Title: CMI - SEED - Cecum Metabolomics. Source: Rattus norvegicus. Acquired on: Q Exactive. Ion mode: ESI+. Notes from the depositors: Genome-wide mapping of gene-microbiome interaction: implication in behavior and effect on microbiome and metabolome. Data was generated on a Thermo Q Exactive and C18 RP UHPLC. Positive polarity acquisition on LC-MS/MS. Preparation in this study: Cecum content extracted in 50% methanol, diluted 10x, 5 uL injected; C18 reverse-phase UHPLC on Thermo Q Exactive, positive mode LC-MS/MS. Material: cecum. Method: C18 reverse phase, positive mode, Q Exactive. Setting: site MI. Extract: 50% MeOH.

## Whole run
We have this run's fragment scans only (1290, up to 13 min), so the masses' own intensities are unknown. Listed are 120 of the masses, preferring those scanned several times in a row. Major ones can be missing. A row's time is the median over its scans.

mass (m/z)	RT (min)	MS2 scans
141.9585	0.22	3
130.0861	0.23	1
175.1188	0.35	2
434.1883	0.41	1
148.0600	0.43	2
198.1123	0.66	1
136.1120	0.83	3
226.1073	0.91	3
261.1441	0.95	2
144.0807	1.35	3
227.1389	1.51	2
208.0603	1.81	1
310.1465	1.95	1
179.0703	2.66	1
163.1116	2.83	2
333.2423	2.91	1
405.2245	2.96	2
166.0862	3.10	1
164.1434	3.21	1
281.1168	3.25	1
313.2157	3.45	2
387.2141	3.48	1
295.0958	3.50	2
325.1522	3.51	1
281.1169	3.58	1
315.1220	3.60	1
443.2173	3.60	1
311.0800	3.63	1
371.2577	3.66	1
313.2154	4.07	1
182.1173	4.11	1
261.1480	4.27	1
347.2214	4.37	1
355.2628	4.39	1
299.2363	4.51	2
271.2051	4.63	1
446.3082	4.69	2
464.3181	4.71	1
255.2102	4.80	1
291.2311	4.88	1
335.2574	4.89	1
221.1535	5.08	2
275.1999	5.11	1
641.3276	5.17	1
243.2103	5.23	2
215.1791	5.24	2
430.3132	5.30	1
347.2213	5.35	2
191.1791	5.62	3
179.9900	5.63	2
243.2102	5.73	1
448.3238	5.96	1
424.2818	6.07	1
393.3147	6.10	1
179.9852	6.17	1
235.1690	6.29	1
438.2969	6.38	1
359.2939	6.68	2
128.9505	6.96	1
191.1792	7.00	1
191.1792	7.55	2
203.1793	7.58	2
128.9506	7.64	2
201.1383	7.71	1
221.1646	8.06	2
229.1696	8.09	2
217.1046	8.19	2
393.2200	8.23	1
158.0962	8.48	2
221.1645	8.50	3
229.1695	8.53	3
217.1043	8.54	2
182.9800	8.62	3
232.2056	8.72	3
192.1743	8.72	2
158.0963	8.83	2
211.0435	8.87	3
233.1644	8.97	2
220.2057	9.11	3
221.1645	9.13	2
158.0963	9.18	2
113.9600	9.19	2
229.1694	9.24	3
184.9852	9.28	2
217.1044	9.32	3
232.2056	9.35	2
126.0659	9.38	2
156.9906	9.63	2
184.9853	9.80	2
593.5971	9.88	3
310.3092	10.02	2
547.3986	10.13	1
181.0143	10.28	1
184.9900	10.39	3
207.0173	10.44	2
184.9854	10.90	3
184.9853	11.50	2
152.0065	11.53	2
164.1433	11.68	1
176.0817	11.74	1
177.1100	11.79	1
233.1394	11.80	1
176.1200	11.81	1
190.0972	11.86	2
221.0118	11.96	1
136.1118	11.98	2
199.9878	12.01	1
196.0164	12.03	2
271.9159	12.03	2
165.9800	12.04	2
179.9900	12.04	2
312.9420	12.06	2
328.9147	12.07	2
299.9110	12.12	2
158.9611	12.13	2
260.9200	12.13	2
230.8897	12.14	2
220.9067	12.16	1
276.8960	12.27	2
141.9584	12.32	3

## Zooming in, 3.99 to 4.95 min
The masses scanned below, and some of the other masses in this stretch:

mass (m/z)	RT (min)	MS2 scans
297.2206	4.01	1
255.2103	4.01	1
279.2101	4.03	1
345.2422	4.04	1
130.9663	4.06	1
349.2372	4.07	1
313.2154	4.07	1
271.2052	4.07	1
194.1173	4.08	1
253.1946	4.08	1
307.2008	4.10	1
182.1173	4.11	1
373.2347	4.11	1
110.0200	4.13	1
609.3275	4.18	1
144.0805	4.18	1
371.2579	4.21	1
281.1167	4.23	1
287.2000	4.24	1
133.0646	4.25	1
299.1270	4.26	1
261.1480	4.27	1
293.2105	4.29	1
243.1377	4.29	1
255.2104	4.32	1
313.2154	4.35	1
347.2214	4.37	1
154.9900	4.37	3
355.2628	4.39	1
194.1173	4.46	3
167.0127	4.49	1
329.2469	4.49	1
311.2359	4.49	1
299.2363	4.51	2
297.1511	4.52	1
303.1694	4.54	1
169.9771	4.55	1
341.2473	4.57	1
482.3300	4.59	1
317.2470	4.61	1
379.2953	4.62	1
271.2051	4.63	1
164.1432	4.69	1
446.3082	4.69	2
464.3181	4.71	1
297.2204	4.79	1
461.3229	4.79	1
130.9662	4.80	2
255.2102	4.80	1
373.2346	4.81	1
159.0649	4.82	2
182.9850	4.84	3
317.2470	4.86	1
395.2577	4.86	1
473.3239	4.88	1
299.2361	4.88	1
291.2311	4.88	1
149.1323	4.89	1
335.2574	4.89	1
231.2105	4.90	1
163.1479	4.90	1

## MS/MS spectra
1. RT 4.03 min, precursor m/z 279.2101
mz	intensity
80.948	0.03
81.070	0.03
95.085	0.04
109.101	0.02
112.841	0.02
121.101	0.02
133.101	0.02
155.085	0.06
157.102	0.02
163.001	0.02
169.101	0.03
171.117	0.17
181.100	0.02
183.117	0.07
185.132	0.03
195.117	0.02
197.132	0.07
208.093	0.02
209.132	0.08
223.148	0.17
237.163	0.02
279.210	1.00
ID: Best ion formula, uncertain: C21H27+.
Annotated peaks: m/z 81.070 C6H9+; m/z 95.085 C7H11+; m/z 109.101 C8H13+; m/z 121.101 C9H13+; m/z 133.101 C10H13+; m/z 155.085 C12H11+; m/z 157.102 C12H13+; m/z 169.101 C13H13+; m/z 171.117 C13H15+; m/z 183.117 C14H15+ (C7H12 lost); m/z 185.132 C14H17+ (C7H10 lost); m/z 195.117 C15H15+ (C6H12 lost); m/z 197.132 C15H17+ (C6H10 lost); m/z 209.132 C16H17+ (C5H10 lost); m/z 223.148 C17H19+ (C4H8 lost); m/z 237.163 C18H21+ (C3H6 lost); m/z 279.210 C21H27+ (precursor)

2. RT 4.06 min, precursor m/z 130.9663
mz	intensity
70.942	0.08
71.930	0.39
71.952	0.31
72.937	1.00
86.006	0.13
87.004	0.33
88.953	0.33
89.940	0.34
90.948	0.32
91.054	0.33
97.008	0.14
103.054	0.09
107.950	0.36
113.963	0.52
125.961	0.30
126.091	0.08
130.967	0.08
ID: Likely inorganic or metal-containing ion.

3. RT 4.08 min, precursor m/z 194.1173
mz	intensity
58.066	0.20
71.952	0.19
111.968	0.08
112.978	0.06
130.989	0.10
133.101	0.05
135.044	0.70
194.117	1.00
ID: Likely formula C11H16NO2 ([M]+, ion C11H16NO2+).
Ranked candidates for C11H16NO2 [M]+: (4-carboxyphenyl)methyl-trimethylazanium, C[N+](C)(C)Cc1ccc(C(=O)O)cc1 (0.48); (3-carboxyphenyl)methyl-trimethylazanium, C[N+](C)(C)Cc1cccc(C(=O)O)c1 (0.03); none of these (0.49)
Annotated peaks: m/z 58.066 C3H8N+; m/z 133.101 C10H13+ (CH3NO2 lost); m/z 135.044 C8H7O2+ (C3H9N lost); m/z 194.117 C11H16NO2+ (precursor)

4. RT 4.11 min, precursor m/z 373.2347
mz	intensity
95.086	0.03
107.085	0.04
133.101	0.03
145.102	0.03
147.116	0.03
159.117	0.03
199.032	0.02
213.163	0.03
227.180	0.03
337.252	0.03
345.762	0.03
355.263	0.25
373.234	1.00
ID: Best ion formula, uncertain: C21H34NaO4+. A better scan would help confirm this.

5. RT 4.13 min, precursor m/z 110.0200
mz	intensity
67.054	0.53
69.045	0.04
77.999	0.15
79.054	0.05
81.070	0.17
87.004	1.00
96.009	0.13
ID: Not annotated.

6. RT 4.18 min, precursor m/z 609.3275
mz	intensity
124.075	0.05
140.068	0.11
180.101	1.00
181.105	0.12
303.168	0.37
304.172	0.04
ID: Likely formula C33H44N4O7 ([M+H]+, ion C33H45N4O7+).
Annotated peaks: m/z 124.075 C7H10NO+; m/z 180.101 C10H14NO2+

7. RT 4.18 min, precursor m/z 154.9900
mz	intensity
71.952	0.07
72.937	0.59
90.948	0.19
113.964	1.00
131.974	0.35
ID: Likely inorganic or metal-containing ion.

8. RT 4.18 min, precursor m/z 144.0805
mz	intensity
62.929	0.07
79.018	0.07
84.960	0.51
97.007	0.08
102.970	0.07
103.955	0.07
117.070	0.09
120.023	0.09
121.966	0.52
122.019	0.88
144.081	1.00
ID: Best ion formula, uncertain: C10H10N+. This spectrum alone may not be enough to confirm it. Much of the strong signal is not assigned to this ion.

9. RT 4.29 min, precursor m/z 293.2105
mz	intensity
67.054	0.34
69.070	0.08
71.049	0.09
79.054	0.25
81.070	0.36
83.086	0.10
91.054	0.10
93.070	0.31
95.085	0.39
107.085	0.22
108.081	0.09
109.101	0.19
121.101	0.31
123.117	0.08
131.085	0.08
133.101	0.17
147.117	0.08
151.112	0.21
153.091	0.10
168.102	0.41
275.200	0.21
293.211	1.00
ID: Composition C18H29O3+; not identified further.
Annotated peaks: m/z 67.054 C5H7+; m/z 69.070 C5H9+; m/z 71.049 C4H7O+; m/z 79.054 C6H7+; m/z 81.070 C6H9+; m/z 83.086 C6H11+; m/z 91.054 C7H7+; m/z 93.070 C7H9+; m/z 95.085 C7H11+; m/z 107.085 C8H11+; m/z 109.101 C8H13+; m/z 121.101 C9H13+; m/z 123.117 C9H15+; m/z 131.085 C10H11+; m/z 133.101 C10H13+; m/z 147.117 C11H15+; m/z 151.112 C10H15O+; m/z 153.091 C9H13O2+; m/z 275.200 C18H27O2+ (H2O lost); m/z 293.211 C18H29O3+ (precursor)

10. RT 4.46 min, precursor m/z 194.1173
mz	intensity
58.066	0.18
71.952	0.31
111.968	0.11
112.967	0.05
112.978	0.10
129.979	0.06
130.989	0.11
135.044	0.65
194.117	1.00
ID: Likely formula C11H16NO2 ([M]+, ion C11H16NO2+).
Ranked candidates for C11H16NO2 [M]+: (4-carboxyphenyl)methyl-trimethylazanium, C[N+](C)(C)Cc1ccc(C(=O)O)cc1 (0.48); (3-carboxyphenyl)methyl-trimethylazanium, C[N+](C)(C)Cc1cccc(C(=O)O)c1 (0.03); none of these (0.49)
Annotated peaks: m/z 58.066 C3H8N+; m/z 135.044 C8H7O2+ (C3H9N lost); m/z 194.117 C11H16NO2+ (precursor)

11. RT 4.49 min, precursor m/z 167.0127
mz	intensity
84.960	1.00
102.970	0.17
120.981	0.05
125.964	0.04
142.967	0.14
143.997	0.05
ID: Likely inorganic or metal-containing ion.

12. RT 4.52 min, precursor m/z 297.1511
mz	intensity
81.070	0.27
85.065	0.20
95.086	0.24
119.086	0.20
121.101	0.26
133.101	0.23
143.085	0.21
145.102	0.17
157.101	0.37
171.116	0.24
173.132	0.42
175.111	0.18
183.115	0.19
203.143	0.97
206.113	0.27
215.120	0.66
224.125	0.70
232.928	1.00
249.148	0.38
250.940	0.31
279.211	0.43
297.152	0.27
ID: Neutral losses: CH4S to 249.148. Low-mass fragments fit 173.132 C13H17+, 133.101 C10H13+, 121.101 C9H13+, 119.086 C9H11+, 95.086 C7H11+, 85.065 C5H9O+, 81.070 C6H9+.

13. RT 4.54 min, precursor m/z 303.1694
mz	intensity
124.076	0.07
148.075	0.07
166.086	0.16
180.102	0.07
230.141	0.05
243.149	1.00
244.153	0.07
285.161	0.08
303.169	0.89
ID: Tentatively CCC1=C(C)C(=O)NC1=Cc1[nH]c(C)c(CCC(=O)O)c1C or a related isomer (C17H22N2O3, [M+H]+). Class: Tetrapyrroles and derivatives.
Ranked candidates for C17H22N2O3 [M+H]+: CCC1=C(C)C(=O)NC1=Cc1[nH]c(C)c(CCC(=O)O)c1C (0.29); CCC1=C(CC)C(=Cc2[nH]cc(CCC(=O)O)c2C)NC1=O (0.05); CCC1=C(C)C(=O)NC1=Cc1cc(C)c(CCCC(=O)O)[nH]1 (0.04); none of these (0.62)
Annotated peaks: m/z 124.076 C7H10NO+; m/z 148.075 C9H10NO+; m/z 166.086 C9H12NO2+; m/z 180.102 C10H14NO2+; m/z 243.149 C15H19N2O+ (C2H4O2 lost); m/z 303.169 C17H23N2O3+ (precursor)

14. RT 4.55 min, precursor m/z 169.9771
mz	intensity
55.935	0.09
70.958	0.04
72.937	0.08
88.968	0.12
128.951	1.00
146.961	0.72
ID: Likely inorganic or metal-containing ion.

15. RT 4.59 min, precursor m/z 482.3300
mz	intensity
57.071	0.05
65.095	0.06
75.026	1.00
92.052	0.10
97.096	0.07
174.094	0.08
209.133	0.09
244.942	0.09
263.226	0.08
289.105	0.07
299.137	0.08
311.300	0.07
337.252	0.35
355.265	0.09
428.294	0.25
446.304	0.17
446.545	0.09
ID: Composition C27H48NO4S+; not identified further. Class: Steroids and steroid derivatives. A better scan would help confirm this.
Annotated peaks: m/z 75.026 C3H7S+; m/z 92.052 C3H10NS+; m/z 174.094 C8H16NOS+; m/z 209.133 C16H17+; m/z 337.252 C24H33O+

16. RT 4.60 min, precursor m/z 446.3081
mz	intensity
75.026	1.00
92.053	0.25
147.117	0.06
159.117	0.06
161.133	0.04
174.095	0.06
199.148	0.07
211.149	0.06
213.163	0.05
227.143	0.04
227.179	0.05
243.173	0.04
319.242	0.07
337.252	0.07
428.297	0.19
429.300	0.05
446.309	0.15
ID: Best ion formula, uncertain: C27H44NO2S+.
Ranked candidates for C27H45NO3S [M+H-H2O]+: CSCCNC(=O)CCC(C)C1CCC2C3C(=O)CC4CC(O)CCC4(C)C3CCC12C (in silico) (0.14); none of these (0.86)
Annotated peaks: m/z 75.026 C3H7S+; m/z 92.053 C3H10NS+; m/z 147.117 C11H15+; m/z 159.117 C12H15+; m/z 161.133 C12H17+; m/z 174.095 C8H16NOS+; m/z 199.148 C15H19+; m/z 211.149 C16H19+; m/z 213.163 C16H21+; m/z 227.143 C16H19O+; m/z 227.179 C17H23+; m/z 319.242 C24H31+; m/z 337.252 C24H33O+; m/z 428.297 C27H42NOS+ (H2O lost); m/z 446.309 C27H44NO2S+ (precursor)

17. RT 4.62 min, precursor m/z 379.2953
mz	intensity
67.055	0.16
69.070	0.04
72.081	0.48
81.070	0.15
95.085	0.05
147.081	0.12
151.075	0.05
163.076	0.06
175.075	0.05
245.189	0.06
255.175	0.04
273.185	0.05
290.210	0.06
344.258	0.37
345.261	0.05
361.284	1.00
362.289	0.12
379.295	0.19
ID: Likely formula C22H38N2O3 ([M+H]+, ion C22H39N2O3+).
Annotated peaks: m/z 67.055 C5H7+; m/z 69.070 C5H9+; m/z 72.081 C4H10N+; m/z 81.070 C6H9+; m/z 95.085 C7H11+; m/z 147.081 C10H11O+; m/z 151.075 C9H11O2+; m/z 163.076 C10H11O2+; m/z 175.075 C11H11O2+; m/z 245.189 C17H25O+; m/z 344.258 C22H34NO2+ (H2O + NH3 lost); m/z 361.284 C22H37N2O2+ (H2O lost); m/z 379.295 C22H39N2O3+ (precursor)

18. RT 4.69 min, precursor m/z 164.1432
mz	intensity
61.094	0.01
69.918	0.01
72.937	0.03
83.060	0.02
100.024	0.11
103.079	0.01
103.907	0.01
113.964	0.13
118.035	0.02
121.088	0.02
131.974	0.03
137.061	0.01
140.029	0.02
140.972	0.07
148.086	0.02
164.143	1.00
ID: Best ion formula, uncertain: C11H18N+. Another ion of the same compound would help confirm this.

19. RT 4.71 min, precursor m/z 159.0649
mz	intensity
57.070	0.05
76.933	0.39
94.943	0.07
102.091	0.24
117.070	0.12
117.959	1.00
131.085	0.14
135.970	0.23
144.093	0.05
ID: Likely inorganic or metal-containing ion. A better scan would help confirm this.

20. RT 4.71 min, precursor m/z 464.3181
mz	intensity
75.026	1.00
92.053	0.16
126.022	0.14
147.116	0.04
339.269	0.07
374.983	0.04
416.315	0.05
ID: Likely formula C27H45NO3S ([M+H]+, ion C27H46NO3S+).
Ranked candidates for C27H45NO3S [M+H]+: CSCCNC(=O)CCC(C)C1CCC2C3C(=O)CC4CC(O)CCC4(C)C3CCC12C (in silico) (0.17); none of these (0.83)
Annotated peaks: m/z 75.026 C3H7S+; m/z 92.053 C3H10NS+; m/z 126.022 C2H8NO3S+; m/z 147.116 C11H15+; m/z 339.269 C24H35O+; m/z 416.315 C26H42NO3+ (CH4S lost)

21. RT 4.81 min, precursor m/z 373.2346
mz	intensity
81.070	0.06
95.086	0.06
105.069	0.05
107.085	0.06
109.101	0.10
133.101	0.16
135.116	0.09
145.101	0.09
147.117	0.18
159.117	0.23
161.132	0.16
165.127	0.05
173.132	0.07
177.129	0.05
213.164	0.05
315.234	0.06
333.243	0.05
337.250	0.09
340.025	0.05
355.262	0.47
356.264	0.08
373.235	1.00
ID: Best ion formula, uncertain: C21H34NaO4+.
Ranked candidates for C21H34O4 [M+Na]+: Tetrahydrocorticosterone, CC12CC(O)C3C(CCC4CC(O)CCC43C)C1CCC2C(=O)CO (0.38); none of these (0.62)
Annotated peaks: m/z 81.070 C6H9+; m/z 95.086 C7H11+; m/z 105.069 C8H9+; m/z 107.085 C8H11+; m/z 109.101 C8H13+; m/z 133.101 C10H13+; m/z 135.116 C10H15+; m/z 145.101 C11H13+; m/z 147.117 C11H15+; m/z 159.117 C12H15+; m/z 161.132 C12H17+; m/z 165.127 C11H17O+; m/z 173.132 C13H17+; m/z 213.164 C16H21+; m/z 373.235 C21H34NaO4+ (precursor)

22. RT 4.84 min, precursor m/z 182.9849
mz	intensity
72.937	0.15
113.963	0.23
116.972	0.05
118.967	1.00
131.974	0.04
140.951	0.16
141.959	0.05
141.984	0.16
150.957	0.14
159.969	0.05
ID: Likely inorganic or metal-containing ion.

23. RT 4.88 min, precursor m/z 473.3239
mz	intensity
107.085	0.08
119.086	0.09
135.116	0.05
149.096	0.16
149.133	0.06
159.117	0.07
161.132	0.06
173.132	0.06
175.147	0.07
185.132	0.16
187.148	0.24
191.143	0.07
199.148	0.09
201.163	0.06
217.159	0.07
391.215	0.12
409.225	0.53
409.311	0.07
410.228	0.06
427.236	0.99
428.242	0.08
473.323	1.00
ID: Best ion formula, uncertain: C29H45O5+. A better scan would help confirm this. Much of the strong signal is not assigned to this ion.

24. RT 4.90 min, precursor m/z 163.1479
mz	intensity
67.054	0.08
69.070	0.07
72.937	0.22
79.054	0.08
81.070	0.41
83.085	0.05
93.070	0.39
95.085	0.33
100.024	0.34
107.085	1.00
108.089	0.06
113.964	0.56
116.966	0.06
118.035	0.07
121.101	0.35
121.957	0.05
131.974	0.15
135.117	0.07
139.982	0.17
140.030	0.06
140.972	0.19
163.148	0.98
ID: Composition C12H19+; not identified further.
Annotated peaks: m/z 67.054 C5H7+ (C7H12 lost); m/z 69.070 C5H9+ (C7H10 lost); m/z 79.054 C6H7+ (C6H12 lost); m/z 81.070 C6H9+ (C6H10 lost); m/z 83.085 C6H11+ (C6H8 lost); m/z 93.070 C7H9+ (C5H10 lost); m/z 95.085 C7H11+ (C5H8 lost); m/z 107.085 C8H11+ (C4H8 lost); m/z 121.101 C9H13+ (C3H6 lost); m/z 135.117 C10H15+ (C2H4 lost); m/z 163.148 C12H19+ (precursor)

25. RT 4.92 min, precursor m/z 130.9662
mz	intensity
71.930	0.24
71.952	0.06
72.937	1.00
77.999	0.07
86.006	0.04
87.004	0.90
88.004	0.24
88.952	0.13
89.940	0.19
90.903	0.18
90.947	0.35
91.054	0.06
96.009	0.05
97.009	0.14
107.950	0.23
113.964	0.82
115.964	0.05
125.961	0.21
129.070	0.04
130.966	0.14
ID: Likely inorganic or metal-containing ion.

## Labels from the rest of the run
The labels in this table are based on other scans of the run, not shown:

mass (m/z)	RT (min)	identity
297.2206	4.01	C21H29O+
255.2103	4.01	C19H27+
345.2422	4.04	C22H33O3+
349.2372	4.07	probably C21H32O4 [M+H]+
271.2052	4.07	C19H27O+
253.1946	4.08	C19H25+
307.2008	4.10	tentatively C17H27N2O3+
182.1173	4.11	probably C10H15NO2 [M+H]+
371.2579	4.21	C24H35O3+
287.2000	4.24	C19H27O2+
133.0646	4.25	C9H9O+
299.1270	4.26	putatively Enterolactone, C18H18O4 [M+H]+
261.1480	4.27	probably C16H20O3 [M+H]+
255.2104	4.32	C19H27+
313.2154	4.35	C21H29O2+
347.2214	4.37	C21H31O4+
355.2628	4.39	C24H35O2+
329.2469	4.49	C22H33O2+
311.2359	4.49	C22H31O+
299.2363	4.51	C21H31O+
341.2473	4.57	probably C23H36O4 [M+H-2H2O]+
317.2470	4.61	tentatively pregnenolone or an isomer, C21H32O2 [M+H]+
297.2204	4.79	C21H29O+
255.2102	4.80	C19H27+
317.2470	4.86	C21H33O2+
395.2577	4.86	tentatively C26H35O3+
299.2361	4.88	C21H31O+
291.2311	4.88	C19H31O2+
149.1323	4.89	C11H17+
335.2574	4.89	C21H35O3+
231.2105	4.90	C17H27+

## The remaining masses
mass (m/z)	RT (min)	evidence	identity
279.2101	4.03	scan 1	tentatively C21H27+
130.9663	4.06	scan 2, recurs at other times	probably an inorganic or metal-containing ion (perhaps background, or a peak's tail)
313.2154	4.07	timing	probably [M+H-2H2O]+ of the molecule that gives 349.2372 (C21H32O4)
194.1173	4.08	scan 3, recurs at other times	probably C11H16NO2 [M]+ (perhaps background, or a peak's tail)
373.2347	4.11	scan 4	tentatively C21H34NaO4+
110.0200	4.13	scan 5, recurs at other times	unknown (perhaps background, or a peak's tail)
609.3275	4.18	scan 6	probably C33H44N4O7 [M+H]+
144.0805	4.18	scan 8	tentatively C10H10N+ (the spectrum may be mixed)
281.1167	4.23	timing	probably [M+H-H2O]+ of the molecule that gives 299.1270 (putatively Enterolactone)
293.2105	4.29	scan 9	C18H29O3+
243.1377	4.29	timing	probably [M+H-H2O]+ of the molecule that gives 261.1480 (C16H20O3)
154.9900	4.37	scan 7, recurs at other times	probably an inorganic or metal-containing ion (perhaps background, or a peak's tail)
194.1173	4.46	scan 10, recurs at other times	probably C11H16NO2 [M]+ (perhaps background, or a peak's tail)
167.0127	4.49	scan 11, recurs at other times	probably an inorganic or metal-containing ion (perhaps background, or a peak's tail)
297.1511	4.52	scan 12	unknown
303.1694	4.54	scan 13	tentatively CCC1=C(C)C(=O)NC1=Cc1[nH]c(C)c(CCC(=O)O)c1C or an isomer, C17H22N2O3 [M+H]+
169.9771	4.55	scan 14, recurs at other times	probably an inorganic or metal-containing ion (perhaps background, or a peak's tail)
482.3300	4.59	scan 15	probably C27H48NO4S+
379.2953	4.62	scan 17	probably C22H38N2O3 [M+H]+
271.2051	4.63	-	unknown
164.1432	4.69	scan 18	tentatively C11H18N+
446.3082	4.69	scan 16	tentatively C27H44NO2S+
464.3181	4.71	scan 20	probably C27H45NO3S [M+H]+
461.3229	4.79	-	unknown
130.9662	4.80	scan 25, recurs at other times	probably an inorganic or metal-containing ion (perhaps background, or a peak's tail)
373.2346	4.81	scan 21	tentatively C21H34NaO4+
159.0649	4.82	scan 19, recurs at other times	probably an inorganic or metal-containing ion (perhaps background, or a peak's tail)
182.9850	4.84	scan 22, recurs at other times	probably an inorganic or metal-containing ion (perhaps background, or a peak's tail)
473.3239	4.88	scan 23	tentatively C29H45O5+ (the spectrum may be mixed)
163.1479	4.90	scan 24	C12H19+

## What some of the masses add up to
- At 4.07 min, 2 masses probably come from one molecule, C21H32O4: 349.2372 [M+H]+ and 313.2154 [M+H-2H2O]+.
- At 4.26 min, 2 masses probably come from one molecule, putatively Enterolactone (C18H18O4): 299.1270 [M+H]+ and 281.1167 [M+H-H2O]+.
- At 4.27 min, 2 masses probably come from one molecule, C16H20O3: 261.1480 [M+H]+ and 243.1377 [M+H-H2O]+.